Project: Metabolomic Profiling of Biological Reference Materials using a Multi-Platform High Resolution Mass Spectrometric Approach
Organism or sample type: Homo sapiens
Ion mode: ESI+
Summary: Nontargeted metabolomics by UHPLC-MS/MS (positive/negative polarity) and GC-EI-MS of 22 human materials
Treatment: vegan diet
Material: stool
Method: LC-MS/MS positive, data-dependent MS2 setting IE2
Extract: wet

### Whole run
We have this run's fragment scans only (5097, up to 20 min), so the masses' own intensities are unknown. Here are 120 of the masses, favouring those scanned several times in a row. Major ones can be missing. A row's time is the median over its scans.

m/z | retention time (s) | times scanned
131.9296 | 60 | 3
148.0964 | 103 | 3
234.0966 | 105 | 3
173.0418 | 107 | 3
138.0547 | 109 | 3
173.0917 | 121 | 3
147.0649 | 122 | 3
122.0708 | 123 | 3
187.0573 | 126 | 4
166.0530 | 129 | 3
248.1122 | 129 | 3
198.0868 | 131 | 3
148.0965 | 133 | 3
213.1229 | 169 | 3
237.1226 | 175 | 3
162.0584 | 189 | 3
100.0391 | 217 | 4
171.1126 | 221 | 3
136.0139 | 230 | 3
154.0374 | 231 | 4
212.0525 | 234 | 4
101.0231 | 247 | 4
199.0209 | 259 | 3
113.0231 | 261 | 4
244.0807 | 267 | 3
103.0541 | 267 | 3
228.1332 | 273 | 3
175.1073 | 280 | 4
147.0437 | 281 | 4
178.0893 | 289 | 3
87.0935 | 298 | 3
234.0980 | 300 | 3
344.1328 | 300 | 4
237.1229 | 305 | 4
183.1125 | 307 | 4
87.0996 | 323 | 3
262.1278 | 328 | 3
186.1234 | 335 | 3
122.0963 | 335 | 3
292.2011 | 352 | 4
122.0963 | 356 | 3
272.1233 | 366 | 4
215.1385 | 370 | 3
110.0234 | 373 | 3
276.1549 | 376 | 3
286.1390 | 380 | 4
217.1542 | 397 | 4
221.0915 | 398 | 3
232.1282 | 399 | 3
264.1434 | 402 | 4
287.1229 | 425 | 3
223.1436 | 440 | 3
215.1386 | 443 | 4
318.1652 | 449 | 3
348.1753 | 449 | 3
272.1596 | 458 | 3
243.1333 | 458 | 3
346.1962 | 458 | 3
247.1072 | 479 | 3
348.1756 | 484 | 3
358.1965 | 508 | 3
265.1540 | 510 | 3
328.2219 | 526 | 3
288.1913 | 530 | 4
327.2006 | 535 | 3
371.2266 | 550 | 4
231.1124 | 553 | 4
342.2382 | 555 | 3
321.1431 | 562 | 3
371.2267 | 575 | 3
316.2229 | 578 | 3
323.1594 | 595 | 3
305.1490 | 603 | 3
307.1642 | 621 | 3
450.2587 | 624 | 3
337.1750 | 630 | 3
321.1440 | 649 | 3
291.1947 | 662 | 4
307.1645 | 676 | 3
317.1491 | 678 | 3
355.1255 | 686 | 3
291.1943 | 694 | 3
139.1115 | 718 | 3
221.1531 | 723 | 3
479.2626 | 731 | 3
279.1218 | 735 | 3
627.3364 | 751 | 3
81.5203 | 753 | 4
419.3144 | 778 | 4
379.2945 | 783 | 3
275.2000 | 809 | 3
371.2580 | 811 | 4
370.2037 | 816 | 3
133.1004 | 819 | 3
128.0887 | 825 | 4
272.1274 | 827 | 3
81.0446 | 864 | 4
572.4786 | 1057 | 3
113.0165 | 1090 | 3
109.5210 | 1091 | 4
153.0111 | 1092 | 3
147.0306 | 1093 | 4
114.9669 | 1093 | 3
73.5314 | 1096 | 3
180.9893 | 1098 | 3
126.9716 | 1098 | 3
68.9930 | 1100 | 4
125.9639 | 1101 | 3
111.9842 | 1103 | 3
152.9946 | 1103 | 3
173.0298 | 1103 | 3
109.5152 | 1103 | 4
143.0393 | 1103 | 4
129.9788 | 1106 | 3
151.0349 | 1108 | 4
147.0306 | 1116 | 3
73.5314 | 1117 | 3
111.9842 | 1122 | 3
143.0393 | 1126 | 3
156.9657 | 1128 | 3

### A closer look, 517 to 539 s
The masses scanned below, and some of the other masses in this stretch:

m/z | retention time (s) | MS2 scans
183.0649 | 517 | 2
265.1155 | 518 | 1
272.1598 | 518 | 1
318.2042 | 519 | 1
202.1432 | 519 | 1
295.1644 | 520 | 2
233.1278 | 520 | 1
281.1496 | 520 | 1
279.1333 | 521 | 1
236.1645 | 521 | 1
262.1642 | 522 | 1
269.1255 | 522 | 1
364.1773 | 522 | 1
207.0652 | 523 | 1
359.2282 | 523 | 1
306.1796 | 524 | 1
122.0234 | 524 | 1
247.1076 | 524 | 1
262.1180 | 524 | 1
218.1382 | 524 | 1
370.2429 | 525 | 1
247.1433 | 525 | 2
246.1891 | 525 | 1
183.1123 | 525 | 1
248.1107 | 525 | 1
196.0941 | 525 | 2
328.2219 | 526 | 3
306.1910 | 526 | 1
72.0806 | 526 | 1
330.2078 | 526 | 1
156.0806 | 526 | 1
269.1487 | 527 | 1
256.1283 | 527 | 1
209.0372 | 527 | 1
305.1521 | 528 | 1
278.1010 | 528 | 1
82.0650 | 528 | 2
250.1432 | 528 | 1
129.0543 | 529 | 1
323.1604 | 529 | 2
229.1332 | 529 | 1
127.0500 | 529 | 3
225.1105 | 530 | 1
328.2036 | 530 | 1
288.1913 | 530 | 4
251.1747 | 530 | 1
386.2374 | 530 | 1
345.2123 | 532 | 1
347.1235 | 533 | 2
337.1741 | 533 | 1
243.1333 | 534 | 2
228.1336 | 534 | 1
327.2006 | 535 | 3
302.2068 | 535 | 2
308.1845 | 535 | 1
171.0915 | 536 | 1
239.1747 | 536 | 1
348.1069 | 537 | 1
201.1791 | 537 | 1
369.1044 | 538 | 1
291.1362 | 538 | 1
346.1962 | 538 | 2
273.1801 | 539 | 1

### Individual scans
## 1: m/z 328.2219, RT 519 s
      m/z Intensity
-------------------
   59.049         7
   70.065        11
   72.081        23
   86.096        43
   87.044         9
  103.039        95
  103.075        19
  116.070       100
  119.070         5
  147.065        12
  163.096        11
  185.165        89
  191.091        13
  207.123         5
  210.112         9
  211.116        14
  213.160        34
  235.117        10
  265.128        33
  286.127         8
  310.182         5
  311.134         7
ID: [M+H]+ of C16H29N3O4; a weak lead is Ile-Val-Pro, CCC(C)C(N)C(=O)NC(C(=O)N1CCCC1C(=O)O)C(C)C or something close to it.
Peak assignments: 59.049: C3H7O+; 70.065: C4H8N+; 72.081: C4H10N+; 86.096: C5H12N+; 87.044: C4H7O2+; 103.039: C4H7O3+; 103.075: C5H11O2+; 116.070: C5H10NO2+; 119.070: C5H11O3+; 147.065: C6H11O4+; 163.096: C7H15O4+; 185.165: C10H21N2O+; 210.112: C11H16NO3+; 213.160: C11H21N2O2+

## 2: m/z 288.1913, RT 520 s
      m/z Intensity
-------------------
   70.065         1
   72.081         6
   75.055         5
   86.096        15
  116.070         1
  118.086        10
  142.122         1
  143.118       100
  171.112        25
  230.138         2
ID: Ion C13H26N3O4+, likely [M+H]+ of C13H25N3O4; structure open.
Possible structures for C13H25N3O4 [M+H]+ (probability): Gly-Ile-Val, CCC(C)C(NC(=O)CN)C(=O)NC(C(=O)O)C(C)C: 23%; Gly-Leu-Val, CC(C)CC(NC(=O)CN)C(=O)NC(C(=O)O)C(C)C: 7%; other: 70%
Peak assignments: 72.081: C4H10N+; 75.055: C2H7N2O+; 86.096: C5H12N+; 118.086: C5H12NO2+; 143.118: C7H15N2O+; 171.112: C8H15N2O2+

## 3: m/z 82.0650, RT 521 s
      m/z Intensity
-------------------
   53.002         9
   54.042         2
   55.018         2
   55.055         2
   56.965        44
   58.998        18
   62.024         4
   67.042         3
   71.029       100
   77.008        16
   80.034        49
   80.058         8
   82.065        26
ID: Composition C5H8N+; not identified further. Another ion of the same compound would help confirm this. Much of the strong signal is not assigned to this ion.

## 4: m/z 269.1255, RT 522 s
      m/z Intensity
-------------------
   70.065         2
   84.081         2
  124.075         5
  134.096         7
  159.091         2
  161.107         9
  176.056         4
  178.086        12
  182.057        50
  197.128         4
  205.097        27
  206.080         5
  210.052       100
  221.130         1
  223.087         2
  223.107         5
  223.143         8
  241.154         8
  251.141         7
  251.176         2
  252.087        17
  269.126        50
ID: [M+Na]+ of C14H18N2O2; a weak lead is Hypaphorine, C[N+](C)(C)C(Cc1c[nH]c2ccccc12)C(=O)O or something close to it.
Possible structures (probability): 3-(1H-indol-3-yl)-2-(propylamino)propanoic acid, CCCNC(Cc1c[nH]c2ccccc12)C(=O)O as [M+Na]+: 13%; Hypaphorine, C[N+](C)(C)C(Cc1c[nH]c2ccccc12)C(=O)O as [M+Na]+: 13%; other: 74%
Peak assignments: 124.075: C7H10NO+; 134.096: C9H12N+; 161.107: C10H13N2+; 178.086: C10H12NO2+ loss of C4H6NNa; 182.057: C10H9NNaO+ loss of C4H9NO; 197.128: C10H17N2O2+ loss of C4HNa; 205.097: C11H13N2O2+ loss of C3H5Na; 210.052: C11H9NNaO2+ loss of C3H9N; 269.126: C14H18N2NaO2+ precursor

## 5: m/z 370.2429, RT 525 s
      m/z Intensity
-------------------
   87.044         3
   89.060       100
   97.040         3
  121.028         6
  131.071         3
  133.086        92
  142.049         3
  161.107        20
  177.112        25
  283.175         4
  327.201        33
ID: Ion C16H36NO8+, likely [M+NH4]+ of C16H32O8; structure open.
Possible structures (probability): 1,4,7,10,13,16,19,22-octaoxacyclotetracosane, C1COCCOCCOCCOCCOCCOCCOCCO1 as [M+NH4]+: 35%; NCCOCCOCCOCCOCCOCCOCCOCCO as [M+H]+: 4%; other: 61%
Peak assignments: 89.060: C4H9O2+; 121.028: C7H5O2+; 133.086: C6H13O3+; 177.112: C8H17O4+; 327.201: C14H31O8+ loss of C2H5N

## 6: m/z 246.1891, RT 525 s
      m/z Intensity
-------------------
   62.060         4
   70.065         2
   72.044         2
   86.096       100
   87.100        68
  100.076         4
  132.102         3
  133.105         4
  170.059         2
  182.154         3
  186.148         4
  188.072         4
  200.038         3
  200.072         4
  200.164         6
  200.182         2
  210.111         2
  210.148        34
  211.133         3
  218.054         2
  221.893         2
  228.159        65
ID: Tentative composition C12H25N2O3+. What was isolated is the M+1 isotope of that ion.

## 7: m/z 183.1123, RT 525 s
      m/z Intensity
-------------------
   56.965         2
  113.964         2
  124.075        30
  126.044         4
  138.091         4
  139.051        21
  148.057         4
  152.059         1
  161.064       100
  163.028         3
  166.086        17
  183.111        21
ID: Tentative composition C9H15N2O2+.

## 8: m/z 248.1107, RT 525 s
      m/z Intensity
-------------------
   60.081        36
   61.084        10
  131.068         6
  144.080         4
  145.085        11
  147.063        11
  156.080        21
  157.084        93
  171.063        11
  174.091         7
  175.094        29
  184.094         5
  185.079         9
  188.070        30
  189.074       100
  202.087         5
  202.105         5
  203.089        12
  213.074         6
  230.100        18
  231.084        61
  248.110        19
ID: Precursor loses NH3 to 231.084, H2O to 230.100, CH3NO to 203.089. Small ions: 156.080 C11H10N+, 60.081 C3H10N+. No confident formula. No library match.

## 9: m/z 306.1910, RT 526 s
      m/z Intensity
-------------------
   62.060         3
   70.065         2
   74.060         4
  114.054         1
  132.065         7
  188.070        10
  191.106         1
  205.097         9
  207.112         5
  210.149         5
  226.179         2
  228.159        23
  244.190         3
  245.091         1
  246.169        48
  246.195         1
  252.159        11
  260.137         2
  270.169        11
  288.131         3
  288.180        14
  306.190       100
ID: Ion C14H28NO6+, likely [M+H]+ of C14H27NO6; structure open.
Peak assignments: 62.060: C2H8NO+; 74.060: C3H8NO+; 132.065: C5H10NO3+; 210.149: C12H20NO2+; 226.179: C13H24NO2+ loss of CH4O4; 228.159: C12H22NO3+ loss of C2H6O3; 244.190: C13H26NO3+ loss of CH2O3; 246.169: C12H24NO4+ loss of C2H4O2; 252.159: C14H22NO3+ loss of 3 H2O; 270.169: C14H24NO4+ loss of 2 H2O; 288.180: C14H26NO5+ loss of H2O; 306.190: C14H28NO6+ precursor

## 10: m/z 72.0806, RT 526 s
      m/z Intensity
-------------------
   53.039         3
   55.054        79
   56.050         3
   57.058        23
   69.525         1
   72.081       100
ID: Composition C4H10N+; not identified further.
Peak assignments: 55.054: C4H7+ loss of NH3; 72.081: C4H10N+ precursor

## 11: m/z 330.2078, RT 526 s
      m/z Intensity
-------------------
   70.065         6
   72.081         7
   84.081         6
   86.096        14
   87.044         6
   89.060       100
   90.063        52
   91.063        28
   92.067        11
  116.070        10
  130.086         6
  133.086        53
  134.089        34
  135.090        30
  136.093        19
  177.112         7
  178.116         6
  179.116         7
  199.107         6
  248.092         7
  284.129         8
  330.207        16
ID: Small ions: 133.086 C6H13O3+, 130.086 C6H12NO2+, 116.070 C5H10NO2+, 89.060 C4H9O2+, 87.044 C4H7O2+, 86.096 C5H12N+, 84.081 C5H10N+, 72.081 C4H10N+, 70.065 C4H8N+. Commonly read as 133.086 (polyethylene glycol unit), 89.060 (polyethylene glycol unit), though other structures fit. No confident formula. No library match.

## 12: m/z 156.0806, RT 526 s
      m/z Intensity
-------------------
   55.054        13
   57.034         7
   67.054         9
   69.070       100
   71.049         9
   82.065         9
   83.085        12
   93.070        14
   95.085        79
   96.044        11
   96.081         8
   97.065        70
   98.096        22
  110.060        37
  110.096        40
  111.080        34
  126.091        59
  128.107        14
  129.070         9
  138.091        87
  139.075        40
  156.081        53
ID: Small ions: 129.070 C10H9+. No confident formula. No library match.

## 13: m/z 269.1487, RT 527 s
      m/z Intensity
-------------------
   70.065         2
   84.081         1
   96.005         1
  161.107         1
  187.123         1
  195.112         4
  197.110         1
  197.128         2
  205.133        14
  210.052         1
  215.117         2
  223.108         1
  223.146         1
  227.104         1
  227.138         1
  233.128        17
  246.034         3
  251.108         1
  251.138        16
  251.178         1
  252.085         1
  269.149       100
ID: Ion C13H21N2O4+, likely [M+H]+ of C13H20N2O4; structure open.
Peak assignments: 70.065: C4H8N+; 84.081: C5H10N+; 161.107: C10H13N2+; 187.123: C12H15N2+; 195.112: C10H15N2O2+ loss of C3H6O2; 197.128: C10H17N2O2+ loss of C3H4O2; 205.133: C12H17N2O+ loss of CH2O2 + H2O; 215.117: C13H15N2O+ loss of 3 H2O; 223.108: C11H15N2O3+ loss of C2H6O; 227.138: C11H19N2O3+ loss of C2H2O; 233.128: C13H17N2O2+ loss of 2 H2O; 251.138: C13H19N2O3+ loss of H2O; 269.149: C13H21N2O4+ precursor

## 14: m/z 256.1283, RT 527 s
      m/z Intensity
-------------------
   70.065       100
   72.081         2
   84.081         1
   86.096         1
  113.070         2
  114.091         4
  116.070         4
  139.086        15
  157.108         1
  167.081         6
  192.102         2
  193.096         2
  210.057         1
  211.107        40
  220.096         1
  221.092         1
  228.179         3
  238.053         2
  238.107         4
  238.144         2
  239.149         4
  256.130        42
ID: Composition C11H18N3O4+; not identified further.
Peak assignments: 70.065: C4H8N+; 116.070: C5H10NO2+; 139.086: C7H11N2O+; 167.081: C8H11N2O2+ loss of C3H7NO2; 211.107: C10H15N2O3+ loss of CH3NO; 256.130: C11H18N3O4+ precursor

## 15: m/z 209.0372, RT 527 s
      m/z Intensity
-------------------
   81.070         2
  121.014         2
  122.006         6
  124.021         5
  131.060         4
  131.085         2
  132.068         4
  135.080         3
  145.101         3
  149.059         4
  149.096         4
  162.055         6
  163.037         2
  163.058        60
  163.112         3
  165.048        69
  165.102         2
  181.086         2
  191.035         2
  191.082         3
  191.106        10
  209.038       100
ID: Tentative composition C9H9N2O2S+.

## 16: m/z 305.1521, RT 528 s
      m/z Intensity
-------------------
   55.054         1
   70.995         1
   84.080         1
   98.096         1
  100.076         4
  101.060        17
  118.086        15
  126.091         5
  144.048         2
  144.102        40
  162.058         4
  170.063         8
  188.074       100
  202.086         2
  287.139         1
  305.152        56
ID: Ion C13H25N2O4S+, likely [M+H]+ of C13H24N2O4S; structure open. This scan alone may not settle the call.
Peak assignments: 100.076: C5H10NO+; 101.060: C5H9O2+; 118.086: C5H12NO2+; 126.091: C7H12NO+; 144.102: C7H14NO2+; 162.058: C6H12NO2S+; 170.063: C8H12NOS+; 188.074: C8H14NO2S+; 305.152: C13H25N2O4S+ precursor

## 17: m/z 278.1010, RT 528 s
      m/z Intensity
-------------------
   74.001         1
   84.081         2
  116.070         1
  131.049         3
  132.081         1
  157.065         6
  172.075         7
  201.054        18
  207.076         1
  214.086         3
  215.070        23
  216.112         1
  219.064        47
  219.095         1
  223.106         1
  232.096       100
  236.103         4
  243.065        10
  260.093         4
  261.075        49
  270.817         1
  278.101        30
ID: Tentative composition C14H16NO5+.
Peak assignments: 157.065: C11H9O+; 172.075: C11H10NO+; 201.054: C12H9O3+ loss of C2H7NO2; 215.070: C13H11O3+ loss of CH5NO2; 219.064: C12H11O4+ loss of C2H5NO; 232.096: C13H14NO3+ loss of CH2O2; 243.065: C14H11O4+ loss of H2O + NH3; 261.075: C14H13O5+ loss of NH3; 278.101: C14H16NO5+ precursor

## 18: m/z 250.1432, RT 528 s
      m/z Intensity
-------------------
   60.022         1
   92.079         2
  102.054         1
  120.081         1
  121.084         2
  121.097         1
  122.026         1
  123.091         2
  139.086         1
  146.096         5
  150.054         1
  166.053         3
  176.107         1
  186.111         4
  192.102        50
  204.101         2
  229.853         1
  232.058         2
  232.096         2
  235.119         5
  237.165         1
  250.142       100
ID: Composition C14H20NO3+; not identified further.
Peak assignments: 146.096: C10H12N+; 186.111: C9H16NO3+ loss of C5H4; 192.102: C11H14NO2+ loss of C3H6O; 250.142: C14H20NO3+ precursor

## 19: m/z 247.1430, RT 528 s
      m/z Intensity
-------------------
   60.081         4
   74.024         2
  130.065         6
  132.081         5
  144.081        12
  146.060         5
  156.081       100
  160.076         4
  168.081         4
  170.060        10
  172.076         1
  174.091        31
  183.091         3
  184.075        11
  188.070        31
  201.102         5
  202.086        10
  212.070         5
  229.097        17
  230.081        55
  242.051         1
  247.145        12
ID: Elutes with scan 4, and together they fit one molecule, C14H18N2O2, as [M+Na]+ there and [M+H]+ here. That would make the ion C14H19N2O2+.
Peak assignments: 60.081: C3H10N+; 130.065: C9H8N+; 132.081: C9H10N+; 144.081: C10H10N+; 146.060: C9H8NO+; 156.081: C11H10N+ loss of C3H9NO2; 168.081: C12H10N+; 170.060: C11H8NO+; 174.091: C11H12NO+ loss of C3H7NO; 184.075: C12H10NO+; 188.070: C11H10NO2+ loss of C3H9N; 201.102: C12H13N2O+ loss of C2H6O; 202.086: C12H12NO2+ loss of C2H7N; 247.145: C14H19N2O2+ precursor

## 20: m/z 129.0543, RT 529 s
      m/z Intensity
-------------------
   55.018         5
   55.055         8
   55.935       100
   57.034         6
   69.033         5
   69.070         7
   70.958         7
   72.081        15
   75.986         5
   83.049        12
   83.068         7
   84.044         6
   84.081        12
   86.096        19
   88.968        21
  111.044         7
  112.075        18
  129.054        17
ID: Precursor loses CH2O2 to 83.049. Small ions: 111.044 C6H7O2+, 84.044 C4H6NO+, 83.049 C5H7O+, 69.070 C5H9+, 57.034 C3H5O+, 55.055 C4H7+. No confident formula. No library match.

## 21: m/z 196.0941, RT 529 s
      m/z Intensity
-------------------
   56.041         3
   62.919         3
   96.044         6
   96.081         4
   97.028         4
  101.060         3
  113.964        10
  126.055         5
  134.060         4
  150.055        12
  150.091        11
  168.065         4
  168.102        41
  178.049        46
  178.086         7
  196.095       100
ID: Tentative composition C8H15NNaO3+. Another ion of the same compound would help confirm this.

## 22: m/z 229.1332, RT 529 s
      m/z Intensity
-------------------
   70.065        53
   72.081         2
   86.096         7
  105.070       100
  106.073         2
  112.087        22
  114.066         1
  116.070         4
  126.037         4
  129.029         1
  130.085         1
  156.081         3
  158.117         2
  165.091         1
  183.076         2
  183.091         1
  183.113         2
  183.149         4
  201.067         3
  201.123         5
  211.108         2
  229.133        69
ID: Composition C14H17N2O+; not identified further. Another ion of the same compound would help confirm this.
Peak assignments: 70.065: C4H8N+; 86.096: C5H12N+; 105.070: C8H9+; 229.133: C14H17N2O+ precursor

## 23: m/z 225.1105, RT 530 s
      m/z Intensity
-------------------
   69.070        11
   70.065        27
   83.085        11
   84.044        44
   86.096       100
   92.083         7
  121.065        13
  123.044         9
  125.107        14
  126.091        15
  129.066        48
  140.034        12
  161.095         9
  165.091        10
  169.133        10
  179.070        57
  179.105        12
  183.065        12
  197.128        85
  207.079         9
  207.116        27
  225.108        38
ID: Precursor loses C3H6 to 183.065, CH2O2 to 179.105, C2H6O to 179.070. Small ions: 123.044 C7H7O2+, 121.065 C8H9O+, 86.096 C5H12N+, 83.085 C6H11+, 70.065 C4H8N+, 69.070 C5H9+. Commonly read as 86.096 (leucine or isoleucine immonium), 70.065 (proline immonium), though other structures fit. No confident formula. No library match.

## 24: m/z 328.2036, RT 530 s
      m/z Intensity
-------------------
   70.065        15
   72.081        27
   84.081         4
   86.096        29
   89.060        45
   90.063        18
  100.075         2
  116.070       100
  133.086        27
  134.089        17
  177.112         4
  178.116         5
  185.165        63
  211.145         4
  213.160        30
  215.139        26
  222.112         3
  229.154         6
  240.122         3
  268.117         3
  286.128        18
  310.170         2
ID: Small ions: 116.070 C5H10NO2+, 89.060 C4H9O2+, 86.096 C5H12N+, 72.081 C4H10N+, 70.065 C4H8N+. Commonly read as 89.060 (polyethylene glycol unit), 86.096 (leucine or isoleucine immonium), 70.065 (proline immonium), though other structures fit. No confident formula. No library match.

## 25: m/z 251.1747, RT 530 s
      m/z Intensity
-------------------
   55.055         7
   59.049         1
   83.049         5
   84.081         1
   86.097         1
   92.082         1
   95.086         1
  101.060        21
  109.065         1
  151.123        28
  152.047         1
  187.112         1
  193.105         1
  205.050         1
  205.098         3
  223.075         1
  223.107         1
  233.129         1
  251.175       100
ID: Composition C14H23N2O2+; not identified further.
Peak assignments: 55.055: C4H7+; 83.049: C5H7O+; 101.060: C5H9O2+; 151.123: C9H15N2+; 251.175: C14H23N2O2+ precursor

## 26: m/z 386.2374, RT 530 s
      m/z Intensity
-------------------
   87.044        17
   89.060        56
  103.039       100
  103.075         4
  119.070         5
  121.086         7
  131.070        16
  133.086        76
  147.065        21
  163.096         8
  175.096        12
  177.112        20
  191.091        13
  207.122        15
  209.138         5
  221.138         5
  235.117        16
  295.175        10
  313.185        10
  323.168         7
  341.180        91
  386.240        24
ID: Ion C16H36NO9+, likely [M+NH4]+ of C16H32O9; structure open.
Possible structures for C16H32O9 [M+NH4]+ (probability): CCOC(=O)COCCOCCOCCOCCOCCOCCO: 14%; other: 86%
Peak assignments: 87.044: C4H7O2+; 89.060: C4H9O2+; 103.039: C4H7O3+; 103.075: C5H11O2+; 119.070: C5H11O3+; 121.086: C5H13O3+; 131.070: C6H11O3+; 133.086: C6H13O3+; 147.065: C6H11O4+; 163.096: C7H15O4+; 175.096: C8H15O4+; 177.112: C8H17O4+; 191.091: C8H15O5+; 207.122: C9H19O5+; 209.138: C9H21O5+; 221.138: C10H21O5+; 295.175: C13H27O7+ loss of C3H9NO2; 313.185: C13H29O8+ loss of C3H7NO; 341.180: C14H29O9+ loss of C2H7N; 386.240: C16H36NO9+ precursor

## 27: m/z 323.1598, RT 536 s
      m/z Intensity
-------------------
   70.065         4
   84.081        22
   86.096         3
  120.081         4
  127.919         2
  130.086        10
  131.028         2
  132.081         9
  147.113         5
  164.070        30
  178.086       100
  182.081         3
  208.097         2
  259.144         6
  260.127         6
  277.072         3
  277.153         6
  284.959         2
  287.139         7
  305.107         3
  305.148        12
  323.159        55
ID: Composition C16H23N2O5+; not identified further. Class: Carboxylic acids and derivatives.
Peak assignments: 84.081: C5H10N+; 130.086: C6H12NO2+; 132.081: C9H10N+; 147.113: C6H15N2O2+; 164.070: C9H10NO2+; 178.086: C10H12NO2+; 259.144: C15H19N2O2+ loss of CH2O2 + H2O; 260.127: C15H18NO3+ loss of CH5NO2; 287.139: C16H19N2O3+ loss of 2 H2O; 323.159: C16H23N2O5+ precursor

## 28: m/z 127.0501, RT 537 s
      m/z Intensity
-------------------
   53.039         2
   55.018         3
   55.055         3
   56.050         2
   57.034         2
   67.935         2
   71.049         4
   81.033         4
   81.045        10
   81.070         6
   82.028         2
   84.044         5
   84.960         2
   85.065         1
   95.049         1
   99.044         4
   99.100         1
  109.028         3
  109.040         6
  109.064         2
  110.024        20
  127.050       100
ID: Likely Thymine, Cc1cnc(O)nc1O (C5H6N2O2, [M+H]+). Class: Diazines.
Possible structures for C5H6N2O2 [M+H]+ (probability): Thymine, Cc1cnc(O)nc1O: 86%; other: 14%
Peak assignments: 53.039: C4H5+ loss of CH2N2O2; 55.018: C3H3O+ loss of C2H4N2O; 55.055: C4H7+ loss of CN2O2; 56.050: C3H6N+ loss of C2HNO2; 57.034: C3H5O+ loss of C2H2N2O; 71.049: C4H7O+ loss of CN2O; 81.045: C4H5N2+ loss of CH2O2; 82.028: C4H4NO+ loss of CH3NO; 84.044: C4H6NO+ loss of HNCO; 109.040: C5H5N2O+ loss of H2O; 110.024: C5H4NO2+ loss of NH3; 127.050: C5H7N2O2+ precursor

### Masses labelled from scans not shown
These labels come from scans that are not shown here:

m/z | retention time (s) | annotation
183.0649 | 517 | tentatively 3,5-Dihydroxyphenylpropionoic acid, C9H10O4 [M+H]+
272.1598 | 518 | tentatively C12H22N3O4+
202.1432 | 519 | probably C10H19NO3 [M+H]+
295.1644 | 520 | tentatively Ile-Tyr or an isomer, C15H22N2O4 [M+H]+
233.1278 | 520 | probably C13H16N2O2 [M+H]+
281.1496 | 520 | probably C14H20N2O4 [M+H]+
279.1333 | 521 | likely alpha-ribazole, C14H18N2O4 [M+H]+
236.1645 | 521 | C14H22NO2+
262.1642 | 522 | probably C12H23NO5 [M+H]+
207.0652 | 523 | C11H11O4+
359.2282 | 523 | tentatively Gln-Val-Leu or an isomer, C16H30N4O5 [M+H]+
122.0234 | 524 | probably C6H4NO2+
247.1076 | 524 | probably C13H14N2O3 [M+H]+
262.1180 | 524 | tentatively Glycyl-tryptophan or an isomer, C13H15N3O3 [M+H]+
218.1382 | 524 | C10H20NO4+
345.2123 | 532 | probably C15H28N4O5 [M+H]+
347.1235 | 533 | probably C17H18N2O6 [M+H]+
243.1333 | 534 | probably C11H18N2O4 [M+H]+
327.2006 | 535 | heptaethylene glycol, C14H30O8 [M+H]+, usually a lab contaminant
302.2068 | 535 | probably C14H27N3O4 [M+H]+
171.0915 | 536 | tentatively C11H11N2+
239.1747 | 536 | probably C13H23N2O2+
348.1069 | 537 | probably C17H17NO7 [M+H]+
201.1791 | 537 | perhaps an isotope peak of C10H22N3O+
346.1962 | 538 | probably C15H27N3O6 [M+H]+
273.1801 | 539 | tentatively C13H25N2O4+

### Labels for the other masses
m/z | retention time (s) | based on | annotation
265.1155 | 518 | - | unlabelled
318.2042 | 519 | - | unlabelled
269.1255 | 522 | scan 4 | tentatively Hypaphorine or an isomer, C14H18N2O2 [M+Na]+
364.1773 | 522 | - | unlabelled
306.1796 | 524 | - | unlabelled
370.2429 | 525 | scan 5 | probably C16H32O8 [M+NH4]+
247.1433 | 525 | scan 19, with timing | probably [M+H]+ of the molecule that gives 269.1255 (tentatively Hypaphorine or an isomer)
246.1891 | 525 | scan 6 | perhaps an isotope peak of C12H25N2O3+
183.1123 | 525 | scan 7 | tentatively C9H15N2O2+
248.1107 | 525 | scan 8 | unlabelled
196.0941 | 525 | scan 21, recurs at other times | tentatively C8H15NNaO3+ (perhaps background, or a peak's tail)
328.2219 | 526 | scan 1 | tentatively Ile-Val-Pro or an isomer, C16H29N3O4 [M+H]+
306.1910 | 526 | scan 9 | probably C14H27NO6 [M+H]+
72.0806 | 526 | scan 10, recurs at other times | C4H10N+ (perhaps background, or a peak's tail)
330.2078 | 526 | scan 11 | unlabelled
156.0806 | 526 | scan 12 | unlabelled
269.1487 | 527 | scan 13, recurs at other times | probably C13H20N2O4 [M+H]+ (perhaps background, or a peak's tail)
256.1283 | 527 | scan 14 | C11H18N3O4+
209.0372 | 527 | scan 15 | tentatively C9H9N2O2S+
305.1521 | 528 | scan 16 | probably C13H24N2O4S [M+H]+
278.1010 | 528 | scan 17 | tentatively C14H16NO5+
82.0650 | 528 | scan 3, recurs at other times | probably C5H8N+ (the spectrum may be mixed) (perhaps background, or a peak's tail)
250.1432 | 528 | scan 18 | C14H20NO3+
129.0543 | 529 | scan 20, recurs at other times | unlabelled (perhaps background, or a peak's tail)
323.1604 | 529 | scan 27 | C16H23N2O5+
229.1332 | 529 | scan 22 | probably C14H17N2O+
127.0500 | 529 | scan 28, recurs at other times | likely Thymine, C5H6N2O2 [M+H]+ (perhaps background, or a peak's tail)
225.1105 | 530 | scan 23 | unlabelled
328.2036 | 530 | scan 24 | unlabelled
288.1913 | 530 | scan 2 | probably C13H25N3O4 [M+H]+
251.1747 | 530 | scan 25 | C14H23N2O2+
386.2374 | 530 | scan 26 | probably C16H32O9 [M+NH4]+
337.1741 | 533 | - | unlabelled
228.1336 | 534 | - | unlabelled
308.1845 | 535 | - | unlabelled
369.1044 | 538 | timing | probably [M+Na]+ of the molecule that gives 347.1235 (C17H18N2O6)
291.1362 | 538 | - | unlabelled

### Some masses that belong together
- At 522 s, 2 masses probably come from one molecule, tentatively Hypaphorine or an isomer (C14H18N2O2): 269.1255 [M+Na]+ and 247.1433 [M+H]+.
- At 533 s, 2 masses probably come from one molecule, C17H18N2O6: 347.1235 [M+H]+ and 369.1044 [M+Na]+.